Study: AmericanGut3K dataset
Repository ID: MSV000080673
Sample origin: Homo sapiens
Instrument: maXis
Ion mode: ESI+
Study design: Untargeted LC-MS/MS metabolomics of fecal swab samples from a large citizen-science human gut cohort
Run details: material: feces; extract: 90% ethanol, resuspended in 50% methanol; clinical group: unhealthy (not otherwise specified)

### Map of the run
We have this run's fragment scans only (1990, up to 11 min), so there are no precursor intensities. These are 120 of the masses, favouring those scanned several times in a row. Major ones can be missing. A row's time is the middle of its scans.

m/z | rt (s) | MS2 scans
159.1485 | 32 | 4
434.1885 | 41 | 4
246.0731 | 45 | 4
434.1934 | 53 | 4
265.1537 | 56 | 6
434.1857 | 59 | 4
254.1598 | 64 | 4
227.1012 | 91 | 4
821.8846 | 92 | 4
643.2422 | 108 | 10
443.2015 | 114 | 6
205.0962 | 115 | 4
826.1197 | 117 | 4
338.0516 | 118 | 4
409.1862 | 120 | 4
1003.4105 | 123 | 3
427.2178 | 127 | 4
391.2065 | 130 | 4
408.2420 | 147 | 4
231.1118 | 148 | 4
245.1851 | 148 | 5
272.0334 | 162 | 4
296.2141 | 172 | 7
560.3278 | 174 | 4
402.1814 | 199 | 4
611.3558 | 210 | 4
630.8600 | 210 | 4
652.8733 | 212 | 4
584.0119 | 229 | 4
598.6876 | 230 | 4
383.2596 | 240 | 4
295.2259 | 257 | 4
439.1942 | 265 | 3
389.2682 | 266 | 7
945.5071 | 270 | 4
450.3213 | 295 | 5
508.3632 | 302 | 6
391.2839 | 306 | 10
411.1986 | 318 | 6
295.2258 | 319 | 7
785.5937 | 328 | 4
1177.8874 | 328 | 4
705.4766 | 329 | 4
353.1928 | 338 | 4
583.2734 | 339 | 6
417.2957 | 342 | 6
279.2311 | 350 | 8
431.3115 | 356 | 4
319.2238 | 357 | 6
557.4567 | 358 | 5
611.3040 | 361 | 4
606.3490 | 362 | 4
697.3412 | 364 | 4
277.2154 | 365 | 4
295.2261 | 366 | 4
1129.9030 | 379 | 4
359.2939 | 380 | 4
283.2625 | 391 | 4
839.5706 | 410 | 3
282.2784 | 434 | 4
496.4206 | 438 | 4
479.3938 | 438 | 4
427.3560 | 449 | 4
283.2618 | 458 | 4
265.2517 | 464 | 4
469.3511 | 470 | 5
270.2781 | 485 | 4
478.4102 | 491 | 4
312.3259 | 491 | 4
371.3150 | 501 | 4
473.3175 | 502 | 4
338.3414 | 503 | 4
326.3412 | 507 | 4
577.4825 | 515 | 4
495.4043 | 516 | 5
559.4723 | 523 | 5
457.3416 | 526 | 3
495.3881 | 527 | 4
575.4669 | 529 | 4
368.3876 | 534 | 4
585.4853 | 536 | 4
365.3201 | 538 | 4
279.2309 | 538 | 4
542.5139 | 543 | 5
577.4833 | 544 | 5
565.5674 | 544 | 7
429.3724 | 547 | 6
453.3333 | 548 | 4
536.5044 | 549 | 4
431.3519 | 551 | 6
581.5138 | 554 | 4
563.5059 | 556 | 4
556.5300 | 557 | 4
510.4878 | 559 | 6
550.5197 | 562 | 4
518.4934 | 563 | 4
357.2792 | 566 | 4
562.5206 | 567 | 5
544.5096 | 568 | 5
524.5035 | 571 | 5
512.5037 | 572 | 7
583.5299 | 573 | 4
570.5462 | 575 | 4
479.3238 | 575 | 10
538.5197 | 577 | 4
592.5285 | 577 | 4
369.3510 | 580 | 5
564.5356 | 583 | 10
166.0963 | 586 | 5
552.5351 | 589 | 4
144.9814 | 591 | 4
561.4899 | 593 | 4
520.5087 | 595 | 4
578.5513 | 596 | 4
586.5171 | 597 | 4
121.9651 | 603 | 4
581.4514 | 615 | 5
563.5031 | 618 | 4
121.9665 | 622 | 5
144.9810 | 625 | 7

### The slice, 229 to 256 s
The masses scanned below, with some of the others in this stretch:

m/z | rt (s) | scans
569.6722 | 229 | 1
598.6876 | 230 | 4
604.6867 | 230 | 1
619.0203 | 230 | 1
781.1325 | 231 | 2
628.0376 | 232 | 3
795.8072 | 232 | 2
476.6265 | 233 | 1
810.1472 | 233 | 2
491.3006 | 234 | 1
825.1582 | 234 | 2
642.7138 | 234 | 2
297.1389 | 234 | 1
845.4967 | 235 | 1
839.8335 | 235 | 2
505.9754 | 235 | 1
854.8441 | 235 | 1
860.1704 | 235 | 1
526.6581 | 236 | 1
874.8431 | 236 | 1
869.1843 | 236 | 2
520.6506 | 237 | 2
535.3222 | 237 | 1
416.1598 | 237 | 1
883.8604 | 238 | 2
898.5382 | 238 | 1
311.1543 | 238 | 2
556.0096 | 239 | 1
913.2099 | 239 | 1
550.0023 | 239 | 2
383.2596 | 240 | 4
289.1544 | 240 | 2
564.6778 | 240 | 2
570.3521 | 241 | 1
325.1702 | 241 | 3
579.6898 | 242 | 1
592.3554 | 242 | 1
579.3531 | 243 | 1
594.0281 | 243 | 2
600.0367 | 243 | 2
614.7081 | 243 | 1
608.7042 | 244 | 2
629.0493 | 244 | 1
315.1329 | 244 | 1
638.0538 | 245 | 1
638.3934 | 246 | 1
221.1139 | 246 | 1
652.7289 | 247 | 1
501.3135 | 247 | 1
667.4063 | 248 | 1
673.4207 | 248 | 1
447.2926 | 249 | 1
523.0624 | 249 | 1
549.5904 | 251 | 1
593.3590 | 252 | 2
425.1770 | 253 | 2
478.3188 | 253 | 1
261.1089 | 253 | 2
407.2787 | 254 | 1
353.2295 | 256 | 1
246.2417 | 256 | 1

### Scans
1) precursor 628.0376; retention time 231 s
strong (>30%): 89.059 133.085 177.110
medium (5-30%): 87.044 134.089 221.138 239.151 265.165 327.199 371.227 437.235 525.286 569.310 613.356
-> Small ions: 89.059 C4H9O2+, 87.044 C4H7O2+.

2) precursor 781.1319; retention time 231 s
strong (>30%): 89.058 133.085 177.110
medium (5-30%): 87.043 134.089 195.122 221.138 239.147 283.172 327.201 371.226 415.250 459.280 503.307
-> Small ions: 89.058 C4H9O2+, 87.043 C4H7O2+.

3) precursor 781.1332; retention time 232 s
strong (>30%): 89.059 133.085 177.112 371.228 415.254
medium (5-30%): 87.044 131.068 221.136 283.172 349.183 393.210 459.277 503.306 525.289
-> Small ions: 89.059 C4H9O2+, 87.044 C4H7O2+.

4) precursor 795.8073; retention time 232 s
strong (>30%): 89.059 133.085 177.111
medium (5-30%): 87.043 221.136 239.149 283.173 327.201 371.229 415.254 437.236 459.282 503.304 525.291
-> Small ions: 89.059 C4H9O2+, 87.043 C4H7O2+.

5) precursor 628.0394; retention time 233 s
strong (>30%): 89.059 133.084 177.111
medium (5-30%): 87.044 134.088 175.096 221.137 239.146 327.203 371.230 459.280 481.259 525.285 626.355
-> Small ions: 89.059 C4H9O2+, 87.044 C4H7O2+.

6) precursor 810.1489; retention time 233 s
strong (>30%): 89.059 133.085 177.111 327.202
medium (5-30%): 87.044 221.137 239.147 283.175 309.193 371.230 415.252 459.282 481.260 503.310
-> Small ions: 89.059 C4H9O2+, 87.044 C4H7O2+.

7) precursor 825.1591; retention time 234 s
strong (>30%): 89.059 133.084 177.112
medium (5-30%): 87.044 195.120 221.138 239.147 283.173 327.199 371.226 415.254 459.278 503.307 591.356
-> Small ions: 89.059 C4H9O2+, 87.044 C4H7O2+.

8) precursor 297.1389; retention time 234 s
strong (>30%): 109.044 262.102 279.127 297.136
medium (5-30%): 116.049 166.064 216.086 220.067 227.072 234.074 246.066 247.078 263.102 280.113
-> Level 3: C18H17FN2O | [M+H]+ | Didesmethyl-citalopram or isomer | C1OC(CCCN)(c2ccc(F)cc2)c2ccc(C#N)cc21.
Peak assignments:
- m/z 109.044 C7H6F+ (C11H12N2O lost)
- m/z 116.049 C8H6N+ (C10H12FNO lost)
- m/z 166.064 C12H8N+ (C6H10FNO lost)
- m/z 262.102 C18H13FN+ (H2O + NH3 lost)
- m/z 279.127 C18H16FN2+ (H2O lost)
- m/z 280.113 C18H15FNO+ (NH3 lost)
- m/z 297.136 C18H18FN2O+ precursor

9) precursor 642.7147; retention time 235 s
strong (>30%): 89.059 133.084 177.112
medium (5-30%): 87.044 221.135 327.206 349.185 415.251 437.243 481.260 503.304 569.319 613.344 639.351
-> Small ions: 89.059 C4H9O2+, 87.044 C4H7O2+.

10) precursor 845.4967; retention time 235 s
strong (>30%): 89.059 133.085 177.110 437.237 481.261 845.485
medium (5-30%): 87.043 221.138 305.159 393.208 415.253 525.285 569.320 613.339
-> Small ions: 89.059 C4H9O2+, 87.043 C4H7O2+.

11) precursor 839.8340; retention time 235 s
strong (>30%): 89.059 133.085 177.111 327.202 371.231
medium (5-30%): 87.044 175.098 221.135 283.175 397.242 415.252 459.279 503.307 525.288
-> Small ions: 89.059 C4H9O2+, 87.044 C4H7O2+.

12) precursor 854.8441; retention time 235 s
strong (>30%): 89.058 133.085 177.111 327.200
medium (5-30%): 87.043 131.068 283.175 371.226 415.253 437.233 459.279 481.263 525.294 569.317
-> Small ions: 89.058 C4H9O2+, 87.043 C4H7O2+.

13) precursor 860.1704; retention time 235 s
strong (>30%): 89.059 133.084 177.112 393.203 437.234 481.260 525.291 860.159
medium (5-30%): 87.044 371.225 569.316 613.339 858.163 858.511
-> Small ions: 89.059 C4H9O2+, 87.044 C4H7O2+.

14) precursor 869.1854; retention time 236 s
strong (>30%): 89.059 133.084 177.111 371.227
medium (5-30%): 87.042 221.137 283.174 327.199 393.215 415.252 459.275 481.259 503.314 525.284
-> Small ions: 89.059 C4H9O2+, 87.042 C4H7O2+.

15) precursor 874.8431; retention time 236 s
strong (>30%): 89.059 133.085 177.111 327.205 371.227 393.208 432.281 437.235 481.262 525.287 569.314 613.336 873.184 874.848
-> Small ions: 89.059 C4H9O2+.

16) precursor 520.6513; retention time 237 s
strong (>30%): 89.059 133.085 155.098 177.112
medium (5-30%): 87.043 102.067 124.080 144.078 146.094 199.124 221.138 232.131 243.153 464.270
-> Small ions: 89.059 C4H9O2+, 87.043 C4H7O2+.

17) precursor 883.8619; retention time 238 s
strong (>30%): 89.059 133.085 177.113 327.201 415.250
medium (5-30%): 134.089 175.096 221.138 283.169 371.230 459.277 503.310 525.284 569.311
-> Small ions: 89.059 C4H9O2+.

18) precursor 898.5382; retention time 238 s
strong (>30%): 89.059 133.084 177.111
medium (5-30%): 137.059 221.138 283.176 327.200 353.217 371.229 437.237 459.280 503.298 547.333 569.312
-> Small ions: 89.059 C4H9O2+.

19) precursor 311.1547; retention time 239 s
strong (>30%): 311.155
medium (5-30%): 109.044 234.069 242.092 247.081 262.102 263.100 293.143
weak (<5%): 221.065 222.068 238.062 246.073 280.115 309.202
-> Likely N-desmethyl-citalopram, CNCCCC1(c2ccc(F)cc2)OCc2cc(C#N)ccc21 (C19H19FN2O, [M+H]+). Likely class: Benzene and substituted derivatives. This scan alone may not settle the call.
Peak assignments:
- m/z 109.044 C7H6F+ fluorobenzyl
- m/z 234.069 C16H9FN+
- m/z 262.102 C18H13FN+
- m/z 293.143 C19H18FN2+ (H2O lost)
- m/z 311.155 C19H20FN2O+ precursor
Candidates for C19H19FN2O [M+H]+, with the chance of each:
- N-desmethyl-citalopram, CNCCCC1(c2ccc(F)cc2)OCc2cc(C#N)ccc21: 0.73
- [C-]#[N+]c1ccc2c(c1)COC2(CCCNC)c1ccc(F)cc1: 0.13
- other: 0.14

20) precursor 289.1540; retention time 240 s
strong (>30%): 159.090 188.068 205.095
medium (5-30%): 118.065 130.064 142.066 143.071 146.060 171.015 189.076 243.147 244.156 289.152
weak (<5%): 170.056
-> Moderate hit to Trp-C5:0, CCCCC(=O)NC(Cc1c[nH]c2ccccc12)C(=O)O; C16H20N2O3 as [M+H]+. The formula is firmer than the structure.
Peak assignments:
- m/z 118.065 C8H8N+ (C8H13NO3 lost)
- m/z 130.064 C9H8N+ (C7H13NO3 lost)
- m/z 146.060 C9H8NO+ (C7H13NO2 lost)
- m/z 159.090 C10H11N2+ (C6H10O3 lost)
- m/z 188.068 C11H10NO2+ (C5H11NO lost)
- m/z 205.095 C11H13N2O2+ (C5H8O lost)
- m/z 243.147 C15H19N2O+ (CH2O2 lost)
- m/z 289.152 C16H21N2O3+ precursor

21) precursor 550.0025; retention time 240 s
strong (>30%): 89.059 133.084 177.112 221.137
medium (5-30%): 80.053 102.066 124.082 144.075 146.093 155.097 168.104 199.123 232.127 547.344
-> Small ions: 144.075 C5H10N3O2+, 89.059 C4H9O2+.

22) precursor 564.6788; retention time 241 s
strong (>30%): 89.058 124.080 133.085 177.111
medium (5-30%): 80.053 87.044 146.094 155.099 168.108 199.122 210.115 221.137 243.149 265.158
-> Small ions: 89.058 C4H9O2+, 87.044 C4H7O2+.

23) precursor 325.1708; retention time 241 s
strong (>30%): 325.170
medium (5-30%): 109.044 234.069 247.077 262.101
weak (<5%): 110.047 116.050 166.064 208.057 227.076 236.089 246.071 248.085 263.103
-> Tentatively Citalopram, CN(C)CCCC1(c2ccc(F)cc2)OCc2cc(C#N)ccc21 (C20H21FN2O, [M+H]+). Likely class: Benzene and substituted derivatives. This scan alone may not settle the call.
Peak assignments:
- m/z 109.044 C7H6F+
- m/z 248.085 C17H11FN+
- m/z 262.101 C18H13FN+
- m/z 325.170 C20H22FN2O+ precursor
Candidates for C20H21FN2O [M+H]+, with the chance of each:
- Citalopram, CN(C)CCCC1(c2ccc(F)cc2)OCc2cc(C#N)ccc21: 0.54
- CN(C)CCCC1(c2cccc(F)c2)OCc2cc(C#N)ccc21: 0.10
- CN(C)CCCC1(c2ccc(F)cc2)OCc2ccc(C#N)cc21: 0.04
- other: 0.32

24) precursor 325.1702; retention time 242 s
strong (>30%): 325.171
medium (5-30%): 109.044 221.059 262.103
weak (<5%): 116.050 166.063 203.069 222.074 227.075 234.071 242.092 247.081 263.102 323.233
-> Tentatively Citalopram, CN(C)CCCC1(c2ccc(F)cc2)OCc2cc(C#N)ccc21 (C20H21FN2O, [M+H]+).
Peak assignments:
- m/z 109.044 C7H6F+
- m/z 116.050 C5H7FNO+
- m/z 166.063 C12H8N+ (C8H14FNO lost)
- m/z 262.103 C18H13FN+
- m/z 325.171 C20H22FN2O+ precursor
Candidates for C20H21FN2O [M+H]+, with the chance of each:
- Citalopram, CN(C)CCCC1(c2ccc(F)cc2)OCc2cc(C#N)ccc21: 0.56
- CN(C)CCCC1(c2cccc(F)c2)OCc2cc(C#N)ccc21: 0.08
- other: 0.36

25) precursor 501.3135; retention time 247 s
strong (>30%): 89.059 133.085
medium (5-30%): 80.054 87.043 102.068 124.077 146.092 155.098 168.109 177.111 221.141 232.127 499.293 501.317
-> Small ions: 89.059 C4H9O2+, 87.043 C4H7O2+.

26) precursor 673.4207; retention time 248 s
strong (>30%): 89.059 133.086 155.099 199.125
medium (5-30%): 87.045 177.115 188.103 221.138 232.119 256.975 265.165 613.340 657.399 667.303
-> Small ions: 89.059 C4H9O2+.

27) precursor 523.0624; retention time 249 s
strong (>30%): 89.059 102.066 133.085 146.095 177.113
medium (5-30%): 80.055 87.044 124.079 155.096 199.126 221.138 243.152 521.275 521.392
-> Small ions: 89.059 C4H9O2+, 87.044 C4H7O2+.

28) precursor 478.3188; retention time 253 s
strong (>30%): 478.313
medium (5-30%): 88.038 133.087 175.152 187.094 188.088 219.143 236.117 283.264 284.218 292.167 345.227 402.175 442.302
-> Ion formula probably C27H44NO6+. This scan alone may not settle the call.

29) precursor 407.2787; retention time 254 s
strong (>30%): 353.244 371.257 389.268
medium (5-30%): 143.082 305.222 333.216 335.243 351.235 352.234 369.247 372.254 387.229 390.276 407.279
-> The ion is C24H39O5+. Likely class: Steroids and steroid derivatives.
Peak assignments:
- m/z 305.222 C23H29+
- m/z 353.244 C24H33O2+ (3 H2O lost)
- m/z 371.257 C24H35O3+ (2 H2O lost)
- m/z 389.268 C24H37O4+ (H2O lost)
- m/z 407.279 C24H39O5+ precursor

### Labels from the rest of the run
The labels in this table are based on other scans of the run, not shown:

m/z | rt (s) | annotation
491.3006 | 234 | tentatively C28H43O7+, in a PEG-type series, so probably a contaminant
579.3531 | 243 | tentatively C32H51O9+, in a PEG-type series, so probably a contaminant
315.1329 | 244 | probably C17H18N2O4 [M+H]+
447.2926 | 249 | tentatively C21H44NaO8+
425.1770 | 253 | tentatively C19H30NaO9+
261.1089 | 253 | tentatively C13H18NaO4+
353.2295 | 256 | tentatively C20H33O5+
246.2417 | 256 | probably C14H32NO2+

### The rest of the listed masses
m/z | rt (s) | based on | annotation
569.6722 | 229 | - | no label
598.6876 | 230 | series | likely an ethoxylated polymer, one of a series 44.026 Da apart in neutral mass
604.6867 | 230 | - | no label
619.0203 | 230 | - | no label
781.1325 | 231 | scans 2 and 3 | no label
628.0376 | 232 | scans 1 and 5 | no label
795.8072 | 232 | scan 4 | no label
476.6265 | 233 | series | likely an ethoxylated polymer, one of a series 44.026 Da apart in neutral mass
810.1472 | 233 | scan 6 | no label
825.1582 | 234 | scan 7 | no label
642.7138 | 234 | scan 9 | no label
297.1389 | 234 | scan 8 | tentatively Didesmethyl-citalopram or an isomer, C18H17FN2O [M+H]+
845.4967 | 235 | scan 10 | no label
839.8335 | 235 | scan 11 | no label
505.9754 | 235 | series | likely an ethoxylated polymer, one of a series 44.026 Da apart in neutral mass
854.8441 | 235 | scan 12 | no label
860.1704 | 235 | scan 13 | no label
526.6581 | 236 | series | likely an ethoxylated polymer, one of a series 44.026 Da apart in neutral mass
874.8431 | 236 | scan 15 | no label
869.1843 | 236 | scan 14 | no label
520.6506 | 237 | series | likely an ethoxylated polymer, one of a series 44.026 Da apart in neutral mass
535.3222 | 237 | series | likely an ethoxylated polymer, one of a series 44.026 Da apart in neutral mass
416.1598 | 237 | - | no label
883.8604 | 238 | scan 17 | no label
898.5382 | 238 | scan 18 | no label
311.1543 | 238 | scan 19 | likely N-desmethyl-citalopram, C19H19FN2O [M+H]+
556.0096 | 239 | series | likely an ethoxylated polymer, one of a series 44.026 Da apart in neutral mass
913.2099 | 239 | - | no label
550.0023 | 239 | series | likely an ethoxylated polymer, one of a series 44.026 Da apart in neutral mass
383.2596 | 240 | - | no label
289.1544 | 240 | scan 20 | tentatively Trp-C5:0 or an isomer, C16H20N2O3 [M+H]+
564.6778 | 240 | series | likely an ethoxylated polymer, one of a series 44.026 Da apart in neutral mass
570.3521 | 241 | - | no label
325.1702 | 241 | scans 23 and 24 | tentatively Citalopram, C20H21FN2O [M+H]+
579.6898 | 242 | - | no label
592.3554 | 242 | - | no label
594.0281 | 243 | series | likely an ethoxylated polymer, one of a series 44.026 Da apart in neutral mass
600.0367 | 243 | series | likely an ethoxylated polymer, one of a series 44.026 Da apart in neutral mass
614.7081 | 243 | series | likely an ethoxylated polymer, one of a series 44.026 Da apart in neutral mass
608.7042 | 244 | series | likely an ethoxylated polymer, one of a series 44.026 Da apart in neutral mass
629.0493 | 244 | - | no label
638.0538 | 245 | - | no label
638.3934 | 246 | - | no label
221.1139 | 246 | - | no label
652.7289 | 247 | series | likely an ethoxylated polymer, one of a series 44.026 Da apart in neutral mass
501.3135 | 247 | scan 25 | no label
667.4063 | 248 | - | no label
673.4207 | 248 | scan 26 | no label
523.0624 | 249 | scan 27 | no label
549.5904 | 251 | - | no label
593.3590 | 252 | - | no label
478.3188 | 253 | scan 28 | tentatively C27H44NO6+
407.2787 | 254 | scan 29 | C24H39O5+